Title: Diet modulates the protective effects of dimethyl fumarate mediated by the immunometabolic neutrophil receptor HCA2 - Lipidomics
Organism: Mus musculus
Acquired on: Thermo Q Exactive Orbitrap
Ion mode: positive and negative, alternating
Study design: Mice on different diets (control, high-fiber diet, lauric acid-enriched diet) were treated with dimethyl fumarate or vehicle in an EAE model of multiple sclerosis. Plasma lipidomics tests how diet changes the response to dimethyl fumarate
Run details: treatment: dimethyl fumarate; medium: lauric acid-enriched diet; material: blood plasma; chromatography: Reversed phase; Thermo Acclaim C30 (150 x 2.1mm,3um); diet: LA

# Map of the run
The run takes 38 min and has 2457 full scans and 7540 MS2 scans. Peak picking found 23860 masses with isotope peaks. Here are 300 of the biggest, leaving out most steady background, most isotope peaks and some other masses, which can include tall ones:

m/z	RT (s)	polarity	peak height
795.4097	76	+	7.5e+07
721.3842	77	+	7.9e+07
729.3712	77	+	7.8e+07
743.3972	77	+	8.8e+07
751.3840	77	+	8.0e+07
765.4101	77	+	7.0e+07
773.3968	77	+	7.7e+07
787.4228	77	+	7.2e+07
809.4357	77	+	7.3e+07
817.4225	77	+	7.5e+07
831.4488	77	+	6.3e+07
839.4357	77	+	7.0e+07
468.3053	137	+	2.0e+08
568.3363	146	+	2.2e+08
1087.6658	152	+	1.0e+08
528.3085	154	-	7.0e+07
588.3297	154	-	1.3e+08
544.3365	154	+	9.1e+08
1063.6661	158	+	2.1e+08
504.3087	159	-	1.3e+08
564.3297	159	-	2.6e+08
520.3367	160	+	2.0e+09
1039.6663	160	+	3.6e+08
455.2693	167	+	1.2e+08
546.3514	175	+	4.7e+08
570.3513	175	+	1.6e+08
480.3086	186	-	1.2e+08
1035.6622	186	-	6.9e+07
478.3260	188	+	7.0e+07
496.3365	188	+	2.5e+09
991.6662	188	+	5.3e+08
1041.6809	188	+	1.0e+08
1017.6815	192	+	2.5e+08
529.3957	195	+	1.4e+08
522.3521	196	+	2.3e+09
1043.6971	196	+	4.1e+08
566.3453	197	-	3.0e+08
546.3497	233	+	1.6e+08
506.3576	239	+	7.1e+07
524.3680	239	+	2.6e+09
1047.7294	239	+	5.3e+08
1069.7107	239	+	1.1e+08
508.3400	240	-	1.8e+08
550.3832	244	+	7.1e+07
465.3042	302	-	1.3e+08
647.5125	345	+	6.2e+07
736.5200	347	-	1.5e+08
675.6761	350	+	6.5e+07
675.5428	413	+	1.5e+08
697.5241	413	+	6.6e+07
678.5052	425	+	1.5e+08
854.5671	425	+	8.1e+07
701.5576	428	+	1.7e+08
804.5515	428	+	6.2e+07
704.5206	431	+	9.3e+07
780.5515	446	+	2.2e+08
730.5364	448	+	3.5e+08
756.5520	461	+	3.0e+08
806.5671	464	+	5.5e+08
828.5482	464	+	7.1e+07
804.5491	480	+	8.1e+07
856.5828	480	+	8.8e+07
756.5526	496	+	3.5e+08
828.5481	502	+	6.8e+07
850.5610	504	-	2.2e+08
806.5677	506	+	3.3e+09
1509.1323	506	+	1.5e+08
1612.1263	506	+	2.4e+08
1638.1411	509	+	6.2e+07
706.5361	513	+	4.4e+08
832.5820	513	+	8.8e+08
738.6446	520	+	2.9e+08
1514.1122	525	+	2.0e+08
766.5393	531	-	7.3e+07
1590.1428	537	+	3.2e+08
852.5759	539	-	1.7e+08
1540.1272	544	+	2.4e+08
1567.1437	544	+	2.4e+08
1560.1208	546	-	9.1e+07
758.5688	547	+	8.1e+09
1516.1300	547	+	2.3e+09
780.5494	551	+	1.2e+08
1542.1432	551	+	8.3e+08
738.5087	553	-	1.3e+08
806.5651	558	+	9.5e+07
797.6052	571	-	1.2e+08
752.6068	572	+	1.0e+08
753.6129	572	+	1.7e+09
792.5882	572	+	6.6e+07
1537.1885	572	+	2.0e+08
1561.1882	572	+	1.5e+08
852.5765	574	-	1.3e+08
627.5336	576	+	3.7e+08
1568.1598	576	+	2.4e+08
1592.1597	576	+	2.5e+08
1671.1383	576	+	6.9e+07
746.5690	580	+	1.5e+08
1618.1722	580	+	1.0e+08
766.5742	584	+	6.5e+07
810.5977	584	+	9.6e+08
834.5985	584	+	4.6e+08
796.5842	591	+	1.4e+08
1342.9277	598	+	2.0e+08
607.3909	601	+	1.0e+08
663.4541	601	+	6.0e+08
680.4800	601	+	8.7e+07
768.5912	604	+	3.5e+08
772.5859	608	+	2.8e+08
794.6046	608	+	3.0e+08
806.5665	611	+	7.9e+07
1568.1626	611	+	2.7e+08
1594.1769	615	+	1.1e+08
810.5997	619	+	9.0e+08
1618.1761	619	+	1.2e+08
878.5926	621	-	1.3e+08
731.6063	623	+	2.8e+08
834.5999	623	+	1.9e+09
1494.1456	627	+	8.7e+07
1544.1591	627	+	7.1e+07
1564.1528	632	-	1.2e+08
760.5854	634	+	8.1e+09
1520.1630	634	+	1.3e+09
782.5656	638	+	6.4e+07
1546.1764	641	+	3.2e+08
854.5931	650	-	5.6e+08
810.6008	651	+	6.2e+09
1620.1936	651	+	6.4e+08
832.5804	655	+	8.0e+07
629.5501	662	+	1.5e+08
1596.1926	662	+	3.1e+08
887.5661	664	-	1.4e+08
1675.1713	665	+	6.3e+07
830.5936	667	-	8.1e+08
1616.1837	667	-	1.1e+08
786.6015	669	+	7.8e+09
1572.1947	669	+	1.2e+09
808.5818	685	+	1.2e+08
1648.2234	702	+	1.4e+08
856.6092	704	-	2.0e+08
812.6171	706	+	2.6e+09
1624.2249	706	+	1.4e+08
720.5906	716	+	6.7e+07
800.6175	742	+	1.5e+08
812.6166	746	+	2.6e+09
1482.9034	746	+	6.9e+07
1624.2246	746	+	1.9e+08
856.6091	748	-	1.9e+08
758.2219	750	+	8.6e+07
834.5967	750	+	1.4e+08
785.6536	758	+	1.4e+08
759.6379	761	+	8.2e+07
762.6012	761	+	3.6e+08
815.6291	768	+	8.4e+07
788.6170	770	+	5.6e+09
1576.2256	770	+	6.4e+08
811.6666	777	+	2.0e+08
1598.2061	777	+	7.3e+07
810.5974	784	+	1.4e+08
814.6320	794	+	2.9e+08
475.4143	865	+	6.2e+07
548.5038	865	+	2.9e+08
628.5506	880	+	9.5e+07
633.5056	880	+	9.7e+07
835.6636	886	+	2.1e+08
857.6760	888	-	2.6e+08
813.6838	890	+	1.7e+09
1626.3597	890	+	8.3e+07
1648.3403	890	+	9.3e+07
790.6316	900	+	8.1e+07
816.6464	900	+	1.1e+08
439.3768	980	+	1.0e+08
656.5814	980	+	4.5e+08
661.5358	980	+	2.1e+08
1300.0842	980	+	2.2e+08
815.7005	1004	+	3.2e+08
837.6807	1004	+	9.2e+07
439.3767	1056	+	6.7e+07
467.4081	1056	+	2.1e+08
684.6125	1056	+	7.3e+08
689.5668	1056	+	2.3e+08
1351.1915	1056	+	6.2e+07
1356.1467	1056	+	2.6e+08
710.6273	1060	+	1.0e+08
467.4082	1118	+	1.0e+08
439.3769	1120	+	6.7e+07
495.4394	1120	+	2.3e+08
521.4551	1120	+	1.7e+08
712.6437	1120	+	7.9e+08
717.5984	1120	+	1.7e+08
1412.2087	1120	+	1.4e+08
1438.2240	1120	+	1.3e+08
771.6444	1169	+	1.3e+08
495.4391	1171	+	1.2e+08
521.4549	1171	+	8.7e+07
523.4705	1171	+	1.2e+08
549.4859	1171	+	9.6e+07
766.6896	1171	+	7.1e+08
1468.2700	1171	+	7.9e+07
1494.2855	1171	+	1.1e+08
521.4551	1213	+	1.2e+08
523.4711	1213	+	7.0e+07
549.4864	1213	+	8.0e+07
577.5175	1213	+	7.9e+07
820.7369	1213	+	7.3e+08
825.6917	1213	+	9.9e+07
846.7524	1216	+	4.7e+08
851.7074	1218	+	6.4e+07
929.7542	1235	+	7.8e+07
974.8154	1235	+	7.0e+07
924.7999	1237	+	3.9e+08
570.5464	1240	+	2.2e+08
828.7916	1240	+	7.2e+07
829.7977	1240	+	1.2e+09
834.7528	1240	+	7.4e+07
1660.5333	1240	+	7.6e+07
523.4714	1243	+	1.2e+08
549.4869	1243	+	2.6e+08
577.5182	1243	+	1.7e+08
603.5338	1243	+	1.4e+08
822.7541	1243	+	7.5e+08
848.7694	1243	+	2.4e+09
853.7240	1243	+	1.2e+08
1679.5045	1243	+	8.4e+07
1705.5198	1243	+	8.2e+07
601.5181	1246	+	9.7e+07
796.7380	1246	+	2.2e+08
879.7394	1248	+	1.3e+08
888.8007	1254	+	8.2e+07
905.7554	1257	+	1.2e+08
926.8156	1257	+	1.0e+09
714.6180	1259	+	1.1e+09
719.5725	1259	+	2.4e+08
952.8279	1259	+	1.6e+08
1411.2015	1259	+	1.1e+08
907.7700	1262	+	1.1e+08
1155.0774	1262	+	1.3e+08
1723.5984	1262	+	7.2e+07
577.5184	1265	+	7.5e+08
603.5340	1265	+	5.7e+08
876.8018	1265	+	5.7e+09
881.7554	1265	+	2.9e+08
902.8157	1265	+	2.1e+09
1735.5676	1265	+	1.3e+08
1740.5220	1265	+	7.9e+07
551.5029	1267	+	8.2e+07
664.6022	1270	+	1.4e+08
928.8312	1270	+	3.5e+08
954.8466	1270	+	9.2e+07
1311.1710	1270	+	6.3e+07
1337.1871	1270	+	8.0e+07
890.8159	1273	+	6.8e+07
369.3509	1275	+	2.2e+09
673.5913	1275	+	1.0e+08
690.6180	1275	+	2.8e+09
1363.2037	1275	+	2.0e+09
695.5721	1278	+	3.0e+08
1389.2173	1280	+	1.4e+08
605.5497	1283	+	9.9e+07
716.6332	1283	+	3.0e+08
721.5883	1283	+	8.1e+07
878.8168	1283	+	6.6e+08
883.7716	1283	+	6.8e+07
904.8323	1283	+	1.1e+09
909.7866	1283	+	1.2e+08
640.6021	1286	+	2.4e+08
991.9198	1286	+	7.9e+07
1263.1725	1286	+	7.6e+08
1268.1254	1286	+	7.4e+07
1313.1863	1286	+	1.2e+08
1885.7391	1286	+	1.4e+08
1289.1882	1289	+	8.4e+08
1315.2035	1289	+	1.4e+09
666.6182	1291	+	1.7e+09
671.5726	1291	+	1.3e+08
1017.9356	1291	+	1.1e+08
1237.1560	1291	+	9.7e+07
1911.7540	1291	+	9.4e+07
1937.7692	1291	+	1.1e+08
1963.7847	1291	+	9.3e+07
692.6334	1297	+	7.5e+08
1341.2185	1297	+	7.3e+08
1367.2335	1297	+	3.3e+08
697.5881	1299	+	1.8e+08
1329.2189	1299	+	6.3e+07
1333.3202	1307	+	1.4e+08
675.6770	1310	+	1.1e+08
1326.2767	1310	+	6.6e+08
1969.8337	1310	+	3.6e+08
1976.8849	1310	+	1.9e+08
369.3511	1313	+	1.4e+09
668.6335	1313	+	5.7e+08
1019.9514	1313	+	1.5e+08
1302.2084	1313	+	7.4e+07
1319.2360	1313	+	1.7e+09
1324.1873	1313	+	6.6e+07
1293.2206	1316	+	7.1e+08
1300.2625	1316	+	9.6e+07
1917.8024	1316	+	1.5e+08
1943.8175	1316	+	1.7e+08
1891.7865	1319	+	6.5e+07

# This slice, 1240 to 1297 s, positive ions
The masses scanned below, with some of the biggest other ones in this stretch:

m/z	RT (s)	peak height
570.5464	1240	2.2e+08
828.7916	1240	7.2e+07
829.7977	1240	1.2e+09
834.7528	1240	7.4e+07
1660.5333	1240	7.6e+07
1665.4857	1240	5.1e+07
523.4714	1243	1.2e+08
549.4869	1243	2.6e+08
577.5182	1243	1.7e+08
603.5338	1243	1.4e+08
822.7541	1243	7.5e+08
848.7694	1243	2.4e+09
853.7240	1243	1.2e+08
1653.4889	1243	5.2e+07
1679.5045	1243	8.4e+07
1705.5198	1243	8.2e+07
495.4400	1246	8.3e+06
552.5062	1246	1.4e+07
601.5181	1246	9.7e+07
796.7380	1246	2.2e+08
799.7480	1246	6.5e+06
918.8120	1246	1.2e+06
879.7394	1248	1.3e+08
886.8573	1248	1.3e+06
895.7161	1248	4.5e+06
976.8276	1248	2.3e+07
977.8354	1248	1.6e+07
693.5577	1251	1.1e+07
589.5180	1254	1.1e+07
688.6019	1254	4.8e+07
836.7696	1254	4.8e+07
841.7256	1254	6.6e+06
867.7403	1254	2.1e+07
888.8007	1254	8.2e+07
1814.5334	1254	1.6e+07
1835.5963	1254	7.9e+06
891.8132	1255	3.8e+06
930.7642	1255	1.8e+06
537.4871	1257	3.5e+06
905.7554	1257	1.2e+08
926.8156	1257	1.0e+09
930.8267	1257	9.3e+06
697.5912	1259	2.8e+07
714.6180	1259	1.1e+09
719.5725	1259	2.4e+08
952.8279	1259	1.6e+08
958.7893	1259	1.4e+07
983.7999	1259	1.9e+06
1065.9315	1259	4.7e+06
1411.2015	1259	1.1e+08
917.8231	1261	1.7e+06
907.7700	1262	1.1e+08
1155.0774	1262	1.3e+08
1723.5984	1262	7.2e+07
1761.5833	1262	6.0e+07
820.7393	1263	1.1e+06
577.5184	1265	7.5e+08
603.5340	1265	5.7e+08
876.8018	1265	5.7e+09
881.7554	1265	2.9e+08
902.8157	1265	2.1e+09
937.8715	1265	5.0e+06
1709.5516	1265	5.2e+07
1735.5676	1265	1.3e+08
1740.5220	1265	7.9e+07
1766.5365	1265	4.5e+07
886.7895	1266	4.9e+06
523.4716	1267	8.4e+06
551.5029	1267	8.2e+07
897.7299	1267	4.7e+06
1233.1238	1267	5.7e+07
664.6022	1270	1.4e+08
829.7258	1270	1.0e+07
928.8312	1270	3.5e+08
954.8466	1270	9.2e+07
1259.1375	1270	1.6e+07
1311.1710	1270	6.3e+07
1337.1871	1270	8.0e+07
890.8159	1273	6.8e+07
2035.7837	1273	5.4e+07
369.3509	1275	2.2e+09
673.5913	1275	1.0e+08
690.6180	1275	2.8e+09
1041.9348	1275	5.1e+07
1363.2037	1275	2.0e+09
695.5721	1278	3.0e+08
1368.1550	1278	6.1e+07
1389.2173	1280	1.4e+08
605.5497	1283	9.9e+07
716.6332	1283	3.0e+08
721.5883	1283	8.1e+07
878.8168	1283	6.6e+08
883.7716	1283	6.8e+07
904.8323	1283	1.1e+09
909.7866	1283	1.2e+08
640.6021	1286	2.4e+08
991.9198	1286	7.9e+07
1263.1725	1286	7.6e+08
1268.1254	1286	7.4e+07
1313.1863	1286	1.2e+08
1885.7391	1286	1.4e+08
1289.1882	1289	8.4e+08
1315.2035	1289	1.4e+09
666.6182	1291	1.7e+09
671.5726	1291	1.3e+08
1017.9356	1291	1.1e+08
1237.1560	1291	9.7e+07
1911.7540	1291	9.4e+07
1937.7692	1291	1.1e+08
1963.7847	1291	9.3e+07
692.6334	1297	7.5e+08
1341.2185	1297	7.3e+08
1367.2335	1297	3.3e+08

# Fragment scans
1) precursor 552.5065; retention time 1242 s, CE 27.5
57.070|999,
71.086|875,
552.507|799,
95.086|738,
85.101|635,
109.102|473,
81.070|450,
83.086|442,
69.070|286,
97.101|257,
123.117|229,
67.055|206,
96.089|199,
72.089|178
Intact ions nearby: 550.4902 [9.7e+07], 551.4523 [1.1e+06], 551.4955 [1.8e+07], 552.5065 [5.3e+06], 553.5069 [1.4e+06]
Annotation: Tentative composition C35H67O4+.

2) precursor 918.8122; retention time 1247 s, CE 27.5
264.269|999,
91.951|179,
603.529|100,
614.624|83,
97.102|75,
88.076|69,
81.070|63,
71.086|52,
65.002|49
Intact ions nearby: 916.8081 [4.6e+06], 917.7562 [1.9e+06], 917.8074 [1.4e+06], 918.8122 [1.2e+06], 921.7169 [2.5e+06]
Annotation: Fragments with one fitting formula: 97.102 C7H13+, 88.076 C4H10NO+, 81.070 C6H9+, 71.086 C5H11+. No formula scored well. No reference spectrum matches.

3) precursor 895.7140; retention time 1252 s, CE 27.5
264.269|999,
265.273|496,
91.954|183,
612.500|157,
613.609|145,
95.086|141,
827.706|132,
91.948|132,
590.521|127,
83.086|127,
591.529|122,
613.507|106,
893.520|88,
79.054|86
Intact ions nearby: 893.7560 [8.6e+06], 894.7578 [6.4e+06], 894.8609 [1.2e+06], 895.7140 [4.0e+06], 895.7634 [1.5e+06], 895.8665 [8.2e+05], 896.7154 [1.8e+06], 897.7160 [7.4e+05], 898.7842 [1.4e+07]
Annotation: Tentative composition C55H100KO6+. Another ion of the same compound would help confirm this. Some main peaks are unassigned, so the spectrum may be mixed.

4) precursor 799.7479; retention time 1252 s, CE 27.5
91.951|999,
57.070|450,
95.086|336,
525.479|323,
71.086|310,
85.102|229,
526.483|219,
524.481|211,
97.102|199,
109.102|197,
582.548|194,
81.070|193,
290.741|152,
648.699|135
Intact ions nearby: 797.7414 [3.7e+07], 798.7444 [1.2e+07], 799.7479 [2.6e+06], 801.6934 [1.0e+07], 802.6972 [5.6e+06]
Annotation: Tentative composition C48H99N2O6+. Another ion of the same compound would help confirm this. Estimated probability 0.71.
Fragment ions: 57.070: C4H9+ | 71.086: C5H11+ | 81.070: C6H9+ | 85.102: C6H13+ | 95.086: C7H11+ | 97.102: C7H13+ | 109.102: C8H13+ | 526.483: C32H64NO4+ | 582.548: C36H72NO4+ | 648.699: C44H90NO+

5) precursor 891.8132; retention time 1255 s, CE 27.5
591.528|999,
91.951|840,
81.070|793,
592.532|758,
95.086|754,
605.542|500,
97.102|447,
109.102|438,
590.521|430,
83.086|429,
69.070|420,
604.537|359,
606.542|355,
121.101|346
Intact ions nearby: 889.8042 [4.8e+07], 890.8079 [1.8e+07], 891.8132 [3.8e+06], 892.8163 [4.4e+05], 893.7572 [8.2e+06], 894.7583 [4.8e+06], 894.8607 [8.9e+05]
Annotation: Fragments with one fitting formula: 121.101 C9H13+, 109.102 C8H13+, 97.102 C7H13+, 95.086 C7H11+, 83.086 C6H11+, 81.070 C6H9+, 69.070 C5H9+. No formula scored well. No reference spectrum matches.

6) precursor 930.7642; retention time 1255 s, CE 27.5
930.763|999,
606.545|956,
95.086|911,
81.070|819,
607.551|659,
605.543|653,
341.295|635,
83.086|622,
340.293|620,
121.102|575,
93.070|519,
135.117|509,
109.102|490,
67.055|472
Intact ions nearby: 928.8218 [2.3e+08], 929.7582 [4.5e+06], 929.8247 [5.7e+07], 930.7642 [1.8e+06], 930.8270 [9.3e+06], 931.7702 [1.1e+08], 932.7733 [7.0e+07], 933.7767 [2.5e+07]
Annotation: Tentative composition C59H102NaO6+. Estimated probability 0.87. Likely class: Glycerolipids. What was isolated is the M+1 isotope of that ion. The spectrum may be mixed.

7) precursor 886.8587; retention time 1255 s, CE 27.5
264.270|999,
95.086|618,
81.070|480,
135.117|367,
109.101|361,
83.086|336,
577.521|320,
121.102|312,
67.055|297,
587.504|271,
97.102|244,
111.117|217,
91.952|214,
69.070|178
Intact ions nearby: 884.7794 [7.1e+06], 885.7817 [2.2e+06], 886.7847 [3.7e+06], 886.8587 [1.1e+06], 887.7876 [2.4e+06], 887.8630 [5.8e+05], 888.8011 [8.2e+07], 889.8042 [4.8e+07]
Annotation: Fragments with one fitting formula: 135.117 C10H15+, 121.102 C9H13+, 111.117 C8H15+, 109.101 C8H13+, 97.102 C7H13+, 95.086 C7H11+, 83.086 C6H11+, 81.070 C6H9+, 69.070 C5H9+, 67.055 C5H7+. No formula scored well. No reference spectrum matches. The spectrum may be mixed.

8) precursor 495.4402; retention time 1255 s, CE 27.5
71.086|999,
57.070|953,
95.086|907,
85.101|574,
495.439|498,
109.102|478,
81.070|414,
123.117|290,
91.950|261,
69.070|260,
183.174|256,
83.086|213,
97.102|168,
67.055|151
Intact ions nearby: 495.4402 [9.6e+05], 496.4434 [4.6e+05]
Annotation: Tentative composition C31H59O4+.
Fragment ions: 57.070: C4H9+ | 67.055: C5H7+ | 69.070: C5H9+ | 71.086: C5H11+ | 81.070: C6H9+ | 83.086: C6H11+ | 85.101: C6H13+ | 95.086: C7H11+ | 97.102: C7H13+ | 109.102: C8H13+ | 123.117: C9H15+ | 183.174: C12H23O+ | 495.439: C31H59O4+ (precursor)

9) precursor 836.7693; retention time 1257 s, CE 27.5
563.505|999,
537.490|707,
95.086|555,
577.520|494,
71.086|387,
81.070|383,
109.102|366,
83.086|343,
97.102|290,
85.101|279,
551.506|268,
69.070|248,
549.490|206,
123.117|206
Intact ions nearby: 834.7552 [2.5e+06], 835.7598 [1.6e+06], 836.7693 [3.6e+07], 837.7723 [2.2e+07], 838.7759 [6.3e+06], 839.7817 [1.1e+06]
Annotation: Lipid: TG 49:1 (C52H98O6, [M+NH4]+).
Fragment ions: 69.070: C5H9+ | 71.086: C5H11+ | 81.070: C6H9+ | 83.086: C6H11+ | 85.101: C6H13+ | 95.086: C7H11+ | 97.102: C7H13+ | 109.102: C8H13+ | 123.117: C9H15+ | 537.490: C34H65O4+ | 549.490: C35H65O4+ | 551.506: C35H67O4+ | 563.505: C36H67O4+ | 577.520: C37H69O4+

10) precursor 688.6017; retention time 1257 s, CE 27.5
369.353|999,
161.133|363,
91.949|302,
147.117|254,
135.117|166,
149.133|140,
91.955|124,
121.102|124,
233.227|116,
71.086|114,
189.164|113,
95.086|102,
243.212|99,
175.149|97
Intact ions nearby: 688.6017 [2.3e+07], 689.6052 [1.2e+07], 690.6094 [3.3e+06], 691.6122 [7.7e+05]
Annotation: Fragments are those of a cholesteryl ester. Mass fits CE 20:5, C47H74O2, as [M+NH4]+.
Fragment ions: 71.086: C5H11+ | 95.086: C7H11+ | 121.102: C9H13+ | 135.117: C10H15+ | 147.117: C11H15+ | 149.133: C11H17+ | 161.133: C12H17+ | 175.149: C13H19+ | 189.164: C14H21+ | 233.227: C17H29+ | 243.212: C18H27+ | 369.353: C27H45+

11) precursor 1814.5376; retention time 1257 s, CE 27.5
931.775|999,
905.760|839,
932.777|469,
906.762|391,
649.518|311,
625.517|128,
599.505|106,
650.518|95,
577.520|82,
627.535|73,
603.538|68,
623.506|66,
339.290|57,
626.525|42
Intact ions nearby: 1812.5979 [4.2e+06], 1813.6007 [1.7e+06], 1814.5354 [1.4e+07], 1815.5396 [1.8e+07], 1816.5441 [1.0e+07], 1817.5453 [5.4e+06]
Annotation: Tentative composition C118H205O12+. Another ion of the same compound would help confirm this. Some main peaks are unassigned, so the spectrum may be mixed.

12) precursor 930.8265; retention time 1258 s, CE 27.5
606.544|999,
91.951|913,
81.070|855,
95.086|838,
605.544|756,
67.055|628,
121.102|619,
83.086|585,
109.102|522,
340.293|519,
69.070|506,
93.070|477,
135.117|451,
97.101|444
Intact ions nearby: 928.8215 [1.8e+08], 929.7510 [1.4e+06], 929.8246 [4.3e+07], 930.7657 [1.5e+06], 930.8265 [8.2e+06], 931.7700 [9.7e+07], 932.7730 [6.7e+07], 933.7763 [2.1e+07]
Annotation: Fragments with one fitting formula: 135.117 C10H15+, 121.102 C9H13+, 109.102 C8H13+, 97.101 C7H13+, 95.086 C7H11+, 93.070 C7H9+, 83.086 C6H11+, 81.070 C6H9+, 69.070 C5H9+, 67.055 C5H7+. No formula scored well. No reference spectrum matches.

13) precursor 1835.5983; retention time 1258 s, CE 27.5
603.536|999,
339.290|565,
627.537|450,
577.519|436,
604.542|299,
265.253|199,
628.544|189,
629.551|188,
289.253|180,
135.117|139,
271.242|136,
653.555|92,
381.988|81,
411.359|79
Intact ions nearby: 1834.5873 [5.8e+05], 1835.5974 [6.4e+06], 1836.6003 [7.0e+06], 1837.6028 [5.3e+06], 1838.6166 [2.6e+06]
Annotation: Tentative composition C118H212NO12+. Another ion of the same compound would help confirm this. Some main peaks are unassigned, so the spectrum may be mixed.

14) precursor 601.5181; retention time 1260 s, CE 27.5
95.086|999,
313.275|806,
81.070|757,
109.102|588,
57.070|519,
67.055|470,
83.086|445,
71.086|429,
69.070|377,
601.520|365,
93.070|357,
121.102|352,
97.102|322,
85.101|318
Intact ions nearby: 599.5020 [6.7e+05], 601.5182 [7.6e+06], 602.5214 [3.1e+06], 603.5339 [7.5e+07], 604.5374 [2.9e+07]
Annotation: Ion C39H69O4+, likely [M+H-H2O]+ of C39H70O5; structure open. Estimated probability 0.75. Likely class: Glycerolipids.
Fragment ions: 57.070: C4H9+ | 67.055: C5H7+ | 69.070: C5H9+ | 71.086: C5H11+ | 81.070: C6H9+ | 83.086: C6H11+ | 85.101: C6H13+ | 93.070: C7H9+ | 95.086: C7H11+ | 97.102: C7H13+ | 109.102: C8H13+ | 121.102: C9H13+ | 313.275: C19H37O3+ | 601.520: C39H69O4+ (precursor)

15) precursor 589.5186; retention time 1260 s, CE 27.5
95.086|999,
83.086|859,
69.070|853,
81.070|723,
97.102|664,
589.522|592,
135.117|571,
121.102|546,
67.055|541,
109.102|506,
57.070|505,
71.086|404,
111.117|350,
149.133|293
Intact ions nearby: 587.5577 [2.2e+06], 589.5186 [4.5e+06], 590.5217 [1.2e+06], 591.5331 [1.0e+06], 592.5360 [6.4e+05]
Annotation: Ion C38H69O4+, likely [M+H-H2O]+ of C38H70O5; structure open. Estimated probability 0.87. Likely class: Glycerolipids.
Fragment ions: 57.070: C4H9+ | 67.055: C5H7+ | 69.070: C5H9+ | 71.086: C5H11+ | 81.070: C6H9+ | 83.086: C6H11+ | 95.086: C7H11+ | 97.102: C7H13+ | 109.102: C8H13+ | 111.117: C8H15+ | 121.102: C9H13+ | 135.117: C10H15+ | 149.133: C11H17+ | 589.522: C38H69O4+ (precursor)

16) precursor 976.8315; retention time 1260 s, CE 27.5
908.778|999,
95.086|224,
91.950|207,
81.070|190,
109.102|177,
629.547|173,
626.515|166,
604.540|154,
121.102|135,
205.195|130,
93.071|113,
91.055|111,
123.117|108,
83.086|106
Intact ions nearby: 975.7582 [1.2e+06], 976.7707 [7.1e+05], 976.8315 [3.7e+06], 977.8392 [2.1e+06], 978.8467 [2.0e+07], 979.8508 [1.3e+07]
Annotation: Tentative composition C63H110NO6+. Estimated probability 0.64.
Fragment ions: 81.070: C6H9+ | 83.086: C6H11+ | 91.055: C7H7+ | 93.071: C7H9+ | 95.086: C7H11+ | 109.102: C8H13+ | 121.102: C9H13+ | 123.117: C9H15+ | 205.195: C15H25+ | 626.515: C40H68NO4+ | 629.547: C41H73O4+ | 908.778: C58H102NO6+ (loss of C5H8)

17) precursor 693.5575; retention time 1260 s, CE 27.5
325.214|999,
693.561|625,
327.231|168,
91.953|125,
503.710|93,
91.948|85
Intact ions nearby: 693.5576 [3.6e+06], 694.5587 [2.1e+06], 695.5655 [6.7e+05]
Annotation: Appears at about the same time as scan 10, and together they fit one molecule, C47H74O2, as [M+NH4]+ there and [M+Na]+ here. Likely the lipid CE 20:5 (C47H74O2, [M+Na]+). Another ion of the same compound would help confirm this. Estimated probability 0.71.

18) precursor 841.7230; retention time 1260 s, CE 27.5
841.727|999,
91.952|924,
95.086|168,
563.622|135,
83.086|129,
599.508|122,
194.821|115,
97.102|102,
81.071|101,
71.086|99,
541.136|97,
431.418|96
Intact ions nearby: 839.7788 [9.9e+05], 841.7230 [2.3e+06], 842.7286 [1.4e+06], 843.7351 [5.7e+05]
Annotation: Comes out with scan 9, and together they fit one molecule, C52H98O6, as [M+NH4]+ there and [M+Na]+ here. So this ion is probably C52H98NaO6+.

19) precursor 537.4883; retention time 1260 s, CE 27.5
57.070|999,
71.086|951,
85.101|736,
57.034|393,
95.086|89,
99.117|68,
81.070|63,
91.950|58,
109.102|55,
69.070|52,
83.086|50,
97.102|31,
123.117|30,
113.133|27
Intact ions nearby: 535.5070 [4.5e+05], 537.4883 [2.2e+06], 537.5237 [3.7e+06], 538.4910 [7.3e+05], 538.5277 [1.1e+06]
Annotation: Tentative composition C34H65O4+. The spectrum may be mixed.
Fragment ions: 57.034: C3H5O+ | 57.070: C4H9+ | 69.070: C5H9+ | 71.086: C5H11+ | 81.070: C6H9+ | 83.086: C6H11+ | 85.101: C6H13+ | 95.086: C7H11+ | 99.117: C7H15+ | 109.102: C8H13+

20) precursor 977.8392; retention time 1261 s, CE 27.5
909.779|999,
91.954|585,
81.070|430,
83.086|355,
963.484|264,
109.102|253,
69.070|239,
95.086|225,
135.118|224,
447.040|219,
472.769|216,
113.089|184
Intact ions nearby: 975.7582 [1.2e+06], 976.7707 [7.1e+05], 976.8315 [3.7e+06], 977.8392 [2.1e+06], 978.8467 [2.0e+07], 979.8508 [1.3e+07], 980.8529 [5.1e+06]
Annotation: Tentative composition C63H110NO6+. What was isolated is the M+1 isotope of that ion. Estimated probability 0.71.

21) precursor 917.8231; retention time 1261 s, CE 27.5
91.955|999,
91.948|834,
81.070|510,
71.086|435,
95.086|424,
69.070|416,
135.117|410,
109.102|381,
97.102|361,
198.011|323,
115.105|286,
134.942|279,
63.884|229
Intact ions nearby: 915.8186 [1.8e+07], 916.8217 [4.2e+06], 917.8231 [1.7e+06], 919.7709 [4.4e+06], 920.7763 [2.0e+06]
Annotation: Fragments with one fitting formula: 135.117 C10H15+, 109.102 C8H13+, 97.102 C7H13+, 95.086 C7H11+, 81.070 C6H9+, 71.086 C5H11+, 69.070 C5H9+. No formula scored well. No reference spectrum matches.

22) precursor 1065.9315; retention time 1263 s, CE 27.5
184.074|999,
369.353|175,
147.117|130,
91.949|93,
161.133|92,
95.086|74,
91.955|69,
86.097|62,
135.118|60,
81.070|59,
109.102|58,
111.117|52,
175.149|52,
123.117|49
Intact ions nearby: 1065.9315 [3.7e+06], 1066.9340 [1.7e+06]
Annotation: Tentative composition C64H126N2O7P+. The call may need more than this one scan. Estimated probability 0.50.
Fragment ions: 81.070: C6H9+ | 86.097: C5H12N+ | 95.086: C7H11+ | 109.102: C8H13+ | 111.117: C8H15+ | 123.117: C9H15+ | 135.118: C10H15+ | 147.117: C11H15+ | 161.133: C12H17+ | 175.149: C13H19+ | 184.074: C5H15NO4P+ | 369.353: C27H45+

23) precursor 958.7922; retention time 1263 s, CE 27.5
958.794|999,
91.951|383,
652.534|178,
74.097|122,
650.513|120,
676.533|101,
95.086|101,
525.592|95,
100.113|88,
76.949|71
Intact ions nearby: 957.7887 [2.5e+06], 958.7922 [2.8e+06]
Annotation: Tentative composition C61H106NaO6+. What was isolated is the M+1 isotope of that ion.

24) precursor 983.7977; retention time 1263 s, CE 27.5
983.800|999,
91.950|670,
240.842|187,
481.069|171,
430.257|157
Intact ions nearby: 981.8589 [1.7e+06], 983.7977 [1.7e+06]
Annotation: Composition C63H108NaO6+; not identified further. A better scan would help confirm this.

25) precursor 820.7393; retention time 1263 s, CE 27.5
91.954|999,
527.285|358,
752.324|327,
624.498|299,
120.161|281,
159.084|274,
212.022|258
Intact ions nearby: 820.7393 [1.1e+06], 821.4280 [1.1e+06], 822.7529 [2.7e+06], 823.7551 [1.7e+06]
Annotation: Tentative composition C51H98NO6+. A better scan would help confirm this. Some main peaks are unassigned, so the spectrum may be mixed.

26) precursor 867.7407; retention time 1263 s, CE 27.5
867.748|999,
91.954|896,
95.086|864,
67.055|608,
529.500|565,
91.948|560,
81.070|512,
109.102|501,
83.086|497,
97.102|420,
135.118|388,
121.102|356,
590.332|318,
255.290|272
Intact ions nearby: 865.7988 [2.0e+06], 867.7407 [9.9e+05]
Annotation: Tentative composition C54H100NaO6+. Estimated probability 0.77. Likely class: Glycerolipids. A better scan would help confirm this.
Fragment ions: 67.055: C5H7+ | 81.070: C6H9+ | 83.086: C6H11+ | 95.086: C7H11+ | 97.102: C7H13+ | 109.102: C8H13+ | 121.102: C9H13+ | 135.118: C10H15+ | 867.748: C54H100NaO6+ (precursor)

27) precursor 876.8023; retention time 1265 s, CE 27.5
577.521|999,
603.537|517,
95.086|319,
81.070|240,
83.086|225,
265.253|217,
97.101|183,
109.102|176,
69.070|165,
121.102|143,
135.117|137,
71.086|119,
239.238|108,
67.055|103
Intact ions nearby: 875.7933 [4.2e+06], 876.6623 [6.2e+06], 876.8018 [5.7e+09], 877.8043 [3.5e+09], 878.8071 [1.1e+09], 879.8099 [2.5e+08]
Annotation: Level 3: TG 52:2 | C55H102O6 | [M+NH4]+.
Fragment ions: 67.055: C5H7+ | 69.070: C5H9+ | 71.086: C5H11+ | 81.070: C6H9+ | 83.086: C6H11+ | 95.086: C7H11+ | 97.101: C7H13+ | 109.102: C8H13+ | 121.102: C9H13+ | 135.117: C10H15+ | 239.238: C16H31O+ | 265.253: C18H33O+ | 577.521: C37H69O4+ | 603.537: C39H71O4+

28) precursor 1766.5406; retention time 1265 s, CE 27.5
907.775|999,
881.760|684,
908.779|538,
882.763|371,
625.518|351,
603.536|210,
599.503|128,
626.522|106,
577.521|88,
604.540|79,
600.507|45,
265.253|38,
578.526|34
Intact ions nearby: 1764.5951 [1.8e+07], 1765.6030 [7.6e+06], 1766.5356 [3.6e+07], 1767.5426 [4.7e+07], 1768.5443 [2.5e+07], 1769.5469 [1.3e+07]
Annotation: Tentative composition C114H205O12+. Another ion of the same compound would help confirm this. Some main peaks are unassigned, so the spectrum may be mixed.

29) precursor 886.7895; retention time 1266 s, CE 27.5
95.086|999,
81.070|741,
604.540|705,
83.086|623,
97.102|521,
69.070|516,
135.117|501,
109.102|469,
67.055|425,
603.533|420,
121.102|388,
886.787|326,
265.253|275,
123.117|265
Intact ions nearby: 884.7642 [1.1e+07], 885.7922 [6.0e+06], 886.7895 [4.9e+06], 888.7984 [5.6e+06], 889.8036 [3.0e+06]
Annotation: Level 3: TG 53:4 | C56H100O6 | [M+NH4]+.
Fragment ions: 67.055: C5H7+ | 69.070: C5H9+ | 81.070: C6H9+ | 83.086: C6H11+ | 95.086: C7H11+ | 97.102: C7H13+ | 109.102: C8H13+ | 121.102: C9H13+ | 123.117: C9H15+ | 135.117: C10H15+ | 265.253: C18H33O+ | 603.533: C39H71O4+ | 886.787: C56H104NO6+ (precursor)

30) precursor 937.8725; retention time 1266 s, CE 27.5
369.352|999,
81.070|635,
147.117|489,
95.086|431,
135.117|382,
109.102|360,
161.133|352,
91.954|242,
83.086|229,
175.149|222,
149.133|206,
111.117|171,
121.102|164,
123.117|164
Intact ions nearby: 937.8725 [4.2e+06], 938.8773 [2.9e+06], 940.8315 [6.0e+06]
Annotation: Fragments with one fitting formula: 161.133 C12H17+, 147.117 C11H15+, 135.117 C10H15+, 123.117 C9H15+, 121.102 C9H13+, 111.117 C8H15+, 109.102 C8H13+, 95.086 C7H11+, 83.086 C6H11+, 81.070 C6H9+. No formula scored well. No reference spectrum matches.

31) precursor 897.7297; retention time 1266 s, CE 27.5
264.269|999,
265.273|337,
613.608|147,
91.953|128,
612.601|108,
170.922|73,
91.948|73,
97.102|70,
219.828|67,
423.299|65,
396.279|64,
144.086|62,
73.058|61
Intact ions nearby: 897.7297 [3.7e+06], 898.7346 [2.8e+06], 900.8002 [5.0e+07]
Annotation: Comes out with scan 27, and the two masses fit one molecule, C55H102O6, as [M+NH4]+ there and [M+K]+ here. So this ion is probably C55H102KO6+.

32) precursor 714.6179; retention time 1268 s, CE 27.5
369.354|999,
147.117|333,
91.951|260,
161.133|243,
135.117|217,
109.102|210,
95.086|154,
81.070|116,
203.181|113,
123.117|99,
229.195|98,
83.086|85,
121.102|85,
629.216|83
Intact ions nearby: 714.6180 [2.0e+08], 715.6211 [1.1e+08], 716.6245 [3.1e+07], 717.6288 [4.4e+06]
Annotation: Fragments are those of a cholesteryl ester. Mass fits CE 22:6, C49H76O2, as [M+NH4]+.
Fragment ions: 81.070: C6H9+ | 83.086: C6H11+ | 95.086: C7H11+ | 109.102: C8H13+ | 121.102: C9H13+ | 123.117: C9H15+ | 135.117: C10H15+ | 147.117: C11H15+ | 161.133: C12H17+ | 203.181: C15H23+ | 229.195: C17H25+ | 369.354: C27H45+

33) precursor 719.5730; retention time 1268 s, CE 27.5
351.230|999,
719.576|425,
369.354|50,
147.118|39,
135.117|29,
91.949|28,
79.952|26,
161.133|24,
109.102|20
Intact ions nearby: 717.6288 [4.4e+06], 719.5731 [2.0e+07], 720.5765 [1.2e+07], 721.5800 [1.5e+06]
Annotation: Comes out with scan 32, and together they fit one molecule, C49H76O2, as [M+NH4]+ there and [M+Na]+ here. Likely the lipid CE 22:6 (C49H76O2, [M+Na]+). Estimated probability 0.77.
Fragment ions: 369.354: C27H45+ | 719.576: C49H76NaO2+ (precursor)

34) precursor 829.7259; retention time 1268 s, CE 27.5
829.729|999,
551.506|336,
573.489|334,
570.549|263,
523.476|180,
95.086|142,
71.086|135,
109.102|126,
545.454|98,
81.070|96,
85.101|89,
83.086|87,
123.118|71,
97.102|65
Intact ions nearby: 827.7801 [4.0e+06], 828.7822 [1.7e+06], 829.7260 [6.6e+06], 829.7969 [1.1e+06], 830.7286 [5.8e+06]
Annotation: Tentative composition C51H98NaO6+.
Fragment ions: 71.086: C5H11+ | 81.070: C6H9+ | 83.086: C6H11+ | 85.101: C6H13+ | 95.086: C7H11+ | 97.102: C7H13+ | 109.102: C8H13+ | 123.118: C9H15+ | 545.454: C33H62NaO4+ | 573.489: C35H66NaO4+ | 829.729: C51H98NaO6+ (precursor)

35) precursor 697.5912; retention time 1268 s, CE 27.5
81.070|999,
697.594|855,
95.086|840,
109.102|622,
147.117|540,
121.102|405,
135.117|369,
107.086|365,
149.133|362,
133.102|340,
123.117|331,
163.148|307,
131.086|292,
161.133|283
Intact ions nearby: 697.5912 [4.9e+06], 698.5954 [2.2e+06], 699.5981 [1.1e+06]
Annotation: Tentatively the lipid CE 22:6 (C49H76O2, [M+H]+). Another ion of the same compound would help confirm this. Estimated probability 0.70.
Fragment ions: 81.070: C6H9+ | 95.086: C7H11+ | 107.086: C8H11+ | 109.102: C8H13+ | 121.102: C9H13+ | 123.117: C9H15+ | 131.086: C10H11+ | 133.102: C10H13+ | 135.117: C10H15+ | 147.117: C11H15+ | 149.133: C11H17+ | 161.133: C12H17+ | 163.148: C12H19+ | 697.594: C49H77O2+ (precursor)

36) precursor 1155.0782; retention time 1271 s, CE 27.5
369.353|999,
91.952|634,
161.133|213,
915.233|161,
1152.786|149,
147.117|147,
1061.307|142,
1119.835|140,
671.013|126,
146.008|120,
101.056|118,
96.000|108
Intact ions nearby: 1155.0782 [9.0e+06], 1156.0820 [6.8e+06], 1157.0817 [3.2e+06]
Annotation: Fragments with one fitting formula: 161.133 C12H17+, 147.117 C11H15+. No formula scored well. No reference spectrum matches.

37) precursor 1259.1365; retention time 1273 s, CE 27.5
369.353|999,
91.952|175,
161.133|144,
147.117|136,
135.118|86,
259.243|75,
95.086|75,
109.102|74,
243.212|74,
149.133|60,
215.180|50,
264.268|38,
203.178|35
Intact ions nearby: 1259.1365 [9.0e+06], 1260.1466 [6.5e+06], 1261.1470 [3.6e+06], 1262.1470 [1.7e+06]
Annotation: Fragments with one fitting formula: 161.133 C12H17+, 149.133 C11H17+, 147.117 C11H15+, 135.118 C10H15+, 109.102 C8H13+, 95.086 C7H11+. No formula scored well. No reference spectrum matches.

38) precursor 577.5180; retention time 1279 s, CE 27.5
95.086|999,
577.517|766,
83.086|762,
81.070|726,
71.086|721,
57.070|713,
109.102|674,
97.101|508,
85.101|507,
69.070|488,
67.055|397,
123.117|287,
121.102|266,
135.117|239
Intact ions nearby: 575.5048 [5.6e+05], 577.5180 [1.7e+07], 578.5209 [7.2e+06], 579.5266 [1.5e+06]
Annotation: Composition C37H69O4+; not identified further. Estimated probability 1.00. Likely class: Glycerolipids.
Fragment ions: 57.070: C4H9+ | 67.055: C5H7+ | 69.070: C5H9+ | 71.086: C5H11+ | 81.070: C6H9+ | 83.086: C6H11+ | 85.101: C6H13+ | 95.086: C7H11+ | 97.101: C7H13+ | 109.102: C8H13+ | 121.102: C9H13+ | 123.117: C9H15+ | 135.117: C10H15+ | 577.517: C37H69O4+ (precursor)

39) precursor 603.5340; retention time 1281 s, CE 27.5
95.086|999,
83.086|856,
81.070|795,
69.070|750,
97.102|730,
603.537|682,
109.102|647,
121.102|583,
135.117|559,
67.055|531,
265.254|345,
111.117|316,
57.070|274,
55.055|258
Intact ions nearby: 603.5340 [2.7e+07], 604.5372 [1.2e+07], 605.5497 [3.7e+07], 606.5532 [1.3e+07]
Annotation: Ion C39H71O4+, likely [M+H-H2O]+ of C39H72O5; structure open. Estimated probability 0.95. Likely class: Glycerolipids.
Fragment ions: 55.055: C4H7+ | 57.070: C4H9+ | 67.055: C5H7+ | 69.070: C5H9+ | 81.070: C6H9+ | 83.086: C6H11+ | 95.086: C7H11+ | 97.102: C7H13+ | 109.102: C8H13+ | 111.117: C8H15+ | 121.102: C9H13+ | 135.117: C10H15+ | 265.254: C18H33O+ | 603.537: C39H71O4+ (precursor)

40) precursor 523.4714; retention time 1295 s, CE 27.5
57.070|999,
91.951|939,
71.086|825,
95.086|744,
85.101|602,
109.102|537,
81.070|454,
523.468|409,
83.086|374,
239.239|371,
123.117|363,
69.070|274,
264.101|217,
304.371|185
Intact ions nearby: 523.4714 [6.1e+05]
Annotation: Ion C33H63O4+, likely [M+H-H2O]+ of C33H64O5; structure open. Estimated probability 0.92. Likely class: Glycerolipids.
Fragment ions: 57.070: C4H9+ | 69.070: C5H9+ | 71.086: C5H11+ | 81.070: C6H9+ | 83.086: C6H11+ | 85.101: C6H13+ | 95.086: C7H11+ | 109.102: C8H13+ | 123.117: C9H15+ | 239.239: C16H31O+ | 523.468: C33H63O4+ (precursor)

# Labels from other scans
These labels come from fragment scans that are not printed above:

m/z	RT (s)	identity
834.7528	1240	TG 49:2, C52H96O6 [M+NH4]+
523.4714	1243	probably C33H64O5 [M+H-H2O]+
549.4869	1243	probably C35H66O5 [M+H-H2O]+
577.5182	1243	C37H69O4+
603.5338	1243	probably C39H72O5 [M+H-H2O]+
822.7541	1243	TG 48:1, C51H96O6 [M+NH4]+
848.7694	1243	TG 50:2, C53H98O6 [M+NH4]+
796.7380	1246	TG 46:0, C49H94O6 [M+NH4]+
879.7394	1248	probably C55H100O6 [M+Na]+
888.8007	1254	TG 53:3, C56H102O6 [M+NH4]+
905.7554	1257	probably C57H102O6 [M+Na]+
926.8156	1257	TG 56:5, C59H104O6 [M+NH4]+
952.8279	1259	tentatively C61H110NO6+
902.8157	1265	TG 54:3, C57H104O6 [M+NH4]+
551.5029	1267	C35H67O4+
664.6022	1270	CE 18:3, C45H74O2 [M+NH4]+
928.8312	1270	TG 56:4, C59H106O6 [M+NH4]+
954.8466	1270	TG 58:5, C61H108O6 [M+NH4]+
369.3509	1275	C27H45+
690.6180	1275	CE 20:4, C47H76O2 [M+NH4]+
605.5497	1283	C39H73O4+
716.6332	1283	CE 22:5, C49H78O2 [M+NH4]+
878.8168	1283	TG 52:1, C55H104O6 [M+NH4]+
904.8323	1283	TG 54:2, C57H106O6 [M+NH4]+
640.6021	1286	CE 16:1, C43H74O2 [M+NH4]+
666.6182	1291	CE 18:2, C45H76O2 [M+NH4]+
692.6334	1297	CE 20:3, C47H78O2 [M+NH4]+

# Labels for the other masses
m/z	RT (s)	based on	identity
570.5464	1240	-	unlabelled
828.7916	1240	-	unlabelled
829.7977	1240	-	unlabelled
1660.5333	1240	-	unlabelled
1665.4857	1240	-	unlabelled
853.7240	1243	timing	probably [M+Na]+ of the molecule that gives 848.7694 (TG 50:2)
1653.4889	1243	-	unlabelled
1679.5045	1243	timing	probably [2M+NH4]+ of the molecule that gives 848.7694 (TG 50:2)
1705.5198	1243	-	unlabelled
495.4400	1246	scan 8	tentatively C31H59O4+
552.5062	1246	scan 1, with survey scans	probably an isotope peak of 551.5034
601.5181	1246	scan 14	probably C39H70O5 [M+H-H2O]+
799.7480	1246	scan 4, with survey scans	probably an isotope peak of 796.7380, and not the ion that its scan alone suggests
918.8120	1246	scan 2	unlabelled
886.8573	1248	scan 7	unlabelled
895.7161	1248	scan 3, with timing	probably [M+K]+ of the molecule that gives 879.7394 (C55H100O6)
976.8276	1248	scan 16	tentatively C63H110NO6+
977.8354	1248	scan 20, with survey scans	probably an isotope peak of 976.8276
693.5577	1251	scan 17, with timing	probably [M+Na]+ of the molecule that gives 688.6019 (CE 20:5)
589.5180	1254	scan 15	probably C38H70O5 [M+H-H2O]+
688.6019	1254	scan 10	CE 20:5, C47H74O2 [M+NH4]+
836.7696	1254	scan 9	TG 49:1, C52H98O6 [M+NH4]+
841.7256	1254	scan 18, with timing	probably [M+Na]+ of the molecule that gives 836.7696 (TG 49:1)
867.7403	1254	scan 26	tentatively C54H100NaO6+
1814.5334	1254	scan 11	tentatively C118H205O12+ (the spectrum may be mixed)
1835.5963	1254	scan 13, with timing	probably [2M+NH4]+ of the molecule that gives 926.8156 (TG 56:5)
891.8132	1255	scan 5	unlabelled
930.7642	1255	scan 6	perhaps an isotope peak of C59H102NaO6+
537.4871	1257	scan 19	tentatively C34H65O4+ (the spectrum may be mixed)
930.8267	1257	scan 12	unlabelled
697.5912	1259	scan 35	tentatively CE 22:6, C49H76O2 [M+H]+
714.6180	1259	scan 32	CE 22:6, C49H76O2 [M+NH4]+
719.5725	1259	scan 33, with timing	probably [M+Na]+ of the molecule that gives 714.6180 (CE 22:6)
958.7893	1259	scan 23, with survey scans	probably an isotope peak of 957.7865
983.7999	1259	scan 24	probably C63H108NaO6+
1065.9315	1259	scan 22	tentatively C64H126N2O7P+
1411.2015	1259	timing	probably [2M+NH4]+ of the molecule that gives 714.6180 (CE 22:6)
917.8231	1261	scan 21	unlabelled
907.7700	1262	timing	probably [M+Na]+ of the molecule that gives 902.8157 (TG 54:3)
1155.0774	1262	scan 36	unlabelled
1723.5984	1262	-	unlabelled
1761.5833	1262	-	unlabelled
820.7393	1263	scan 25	tentatively C51H98NO6+ (the spectrum may be mixed)
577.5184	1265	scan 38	C37H69O4+
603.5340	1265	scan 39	probably C39H72O5 [M+H-H2O]+
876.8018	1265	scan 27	TG 52:2, C55H102O6 [M+NH4]+
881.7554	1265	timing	probably [M+Na]+ of the molecule that gives 876.8018 (TG 52:2)
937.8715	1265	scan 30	unlabelled
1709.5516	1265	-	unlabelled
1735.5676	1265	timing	probably [2M+NH4]+ of the molecule that gives 876.8018 (TG 52:2)
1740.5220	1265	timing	probably [2M+Na]+ of the molecule that gives 876.8018 (TG 52:2)
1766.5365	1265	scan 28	tentatively C114H205O12+ (the spectrum may be mixed)
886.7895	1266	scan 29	TG 53:4, C56H100O6 [M+NH4]+
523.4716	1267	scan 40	probably C33H64O5 [M+H-H2O]+
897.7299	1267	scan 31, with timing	probably [M+K]+ of the molecule that gives 876.8018 (TG 52:2)
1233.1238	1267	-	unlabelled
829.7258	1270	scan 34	tentatively C51H98NaO6+
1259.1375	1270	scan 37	unlabelled
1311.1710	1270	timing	probably [2M+NH4]+ of the molecule that gives 664.6022 (CE 18:3)
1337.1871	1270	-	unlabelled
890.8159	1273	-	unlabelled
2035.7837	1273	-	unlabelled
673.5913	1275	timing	probably [M+H]+ of the molecule that gives 690.6180 (CE 20:4)
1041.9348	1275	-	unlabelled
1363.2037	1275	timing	probably [2M+NH4]+ of the molecule that gives 690.6180 (CE 20:4)
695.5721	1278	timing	probably [M+Na]+ of the molecule that gives 690.6180 (CE 20:4)
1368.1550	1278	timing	probably [2M+Na]+ of the molecule that gives 690.6180 (CE 20:4)
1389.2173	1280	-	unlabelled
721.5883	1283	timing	probably [M+Na]+ of the molecule that gives 716.6332 (CE 22:5)
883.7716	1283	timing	probably [M+Na]+ of the molecule that gives 878.8168 (TG 52:1)
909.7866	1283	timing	probably [M+Na]+ of the molecule that gives 904.8323 (TG 54:2)
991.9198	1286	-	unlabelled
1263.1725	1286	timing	probably [2M+NH4]+ of the molecule that gives 640.6021 (CE 16:1)
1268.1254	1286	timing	probably [2M+Na]+ of the molecule that gives 640.6021 (CE 16:1)
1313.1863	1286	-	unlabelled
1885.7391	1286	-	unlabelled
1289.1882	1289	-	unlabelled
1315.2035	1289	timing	probably [2M+NH4]+ of the molecule that gives 666.6182 (CE 18:2)
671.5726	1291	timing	probably [M+Na]+ of the molecule that gives 666.6182 (CE 18:2)
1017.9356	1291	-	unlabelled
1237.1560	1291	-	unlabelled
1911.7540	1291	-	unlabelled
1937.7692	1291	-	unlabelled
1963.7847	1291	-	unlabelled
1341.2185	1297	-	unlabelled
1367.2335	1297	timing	probably [2M+NH4]+ of the molecule that gives 692.6334 (CE 20:3)

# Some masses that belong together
- At 1243 s, 3 masses probably come from one molecule, TG 50:2 (C53H98O6): 848.7694 [M+NH4]+, 853.7240 [M+Na]+ and 1679.5045 [2M+NH4]+.
- At 1248 s, 2 masses probably come from one molecule, C55H100O6: 879.7394 [M+Na]+ and 895.7161 [M+K]+.
- At 1254 s, 2 masses probably come from one molecule, TG 49:1 (C52H98O6): 836.7696 [M+NH4]+ and 841.7256 [M+Na]+.
- At 1254 s, 2 masses probably come from one molecule, CE 20:5 (C47H74O2): 688.6019 [M+NH4]+ and 693.5577 [M+Na]+.
- At 1257 s, 2 masses probably come from one molecule, TG 56:5 (C59H104O6): 926.8156 [M+NH4]+ and 1835.5963 [2M+NH4]+.
- At 1259 s, 3 masses probably come from one molecule, CE 22:6 (C49H76O2): 714.6180 [M+NH4]+, 719.5725 [M+Na]+ and 1411.2015 [2M+NH4]+.
- At 1265 s, 5 masses probably come from one molecule, TG 52:2 (C55H102O6): 876.8018 [M+NH4]+, 881.7554 [M+Na]+, 897.7299 [M+K]+, 1740.5220 [2M+Na]+ and 1735.5676 [2M+NH4]+.
- At 1265 s, 2 masses probably come from one molecule, TG 54:3 (C57H104O6): 902.8157 [M+NH4]+ and 907.7700 [M+Na]+.
- At 1270 s, 2 masses probably come from one molecule, CE 18:3 (C45H74O2): 664.6022 [M+NH4]+ and 1311.1710 [2M+NH4]+.
- At 1275 s, 5 masses probably come from one molecule, CE 20:4 (C47H76O2): 690.6180 [M+NH4]+, 673.5913 [M+H]+, 695.5721 [M+Na]+, 1368.1550 [2M+Na]+ and 1363.2037 [2M+NH4]+.
- At 1283 s, 2 masses probably come from one molecule, TG 54:2 (C57H106O6): 904.8323 [M+NH4]+ and 909.7866 [M+Na]+.
- At 1283 s, 2 masses probably come from one molecule, TG 52:1 (C55H104O6): 878.8168 [M+NH4]+ and 883.7716 [M+Na]+.
- At 1283 s, 2 masses probably come from one molecule, CE 22:5 (C49H78O2): 716.6332 [M+NH4]+ and 721.5883 [M+Na]+.
- At 1286 s, 3 masses probably come from one molecule, CE 16:1 (C43H74O2): 640.6021 [M+NH4]+, 1268.1254 [2M+Na]+ and 1263.1725 [2M+NH4]+.
- At 1291 s, 3 masses probably come from one molecule, CE 18:2 (C45H76O2): 666.6182 [M+NH4]+, 671.5726 [M+Na]+ and 1315.2035 [2M+NH4]+.
- At 1297 s, 2 masses probably come from one molecule, CE 20:3 (C47H78O2): 692.6334 [M+NH4]+ and 1367.2335 [2M+NH4]+.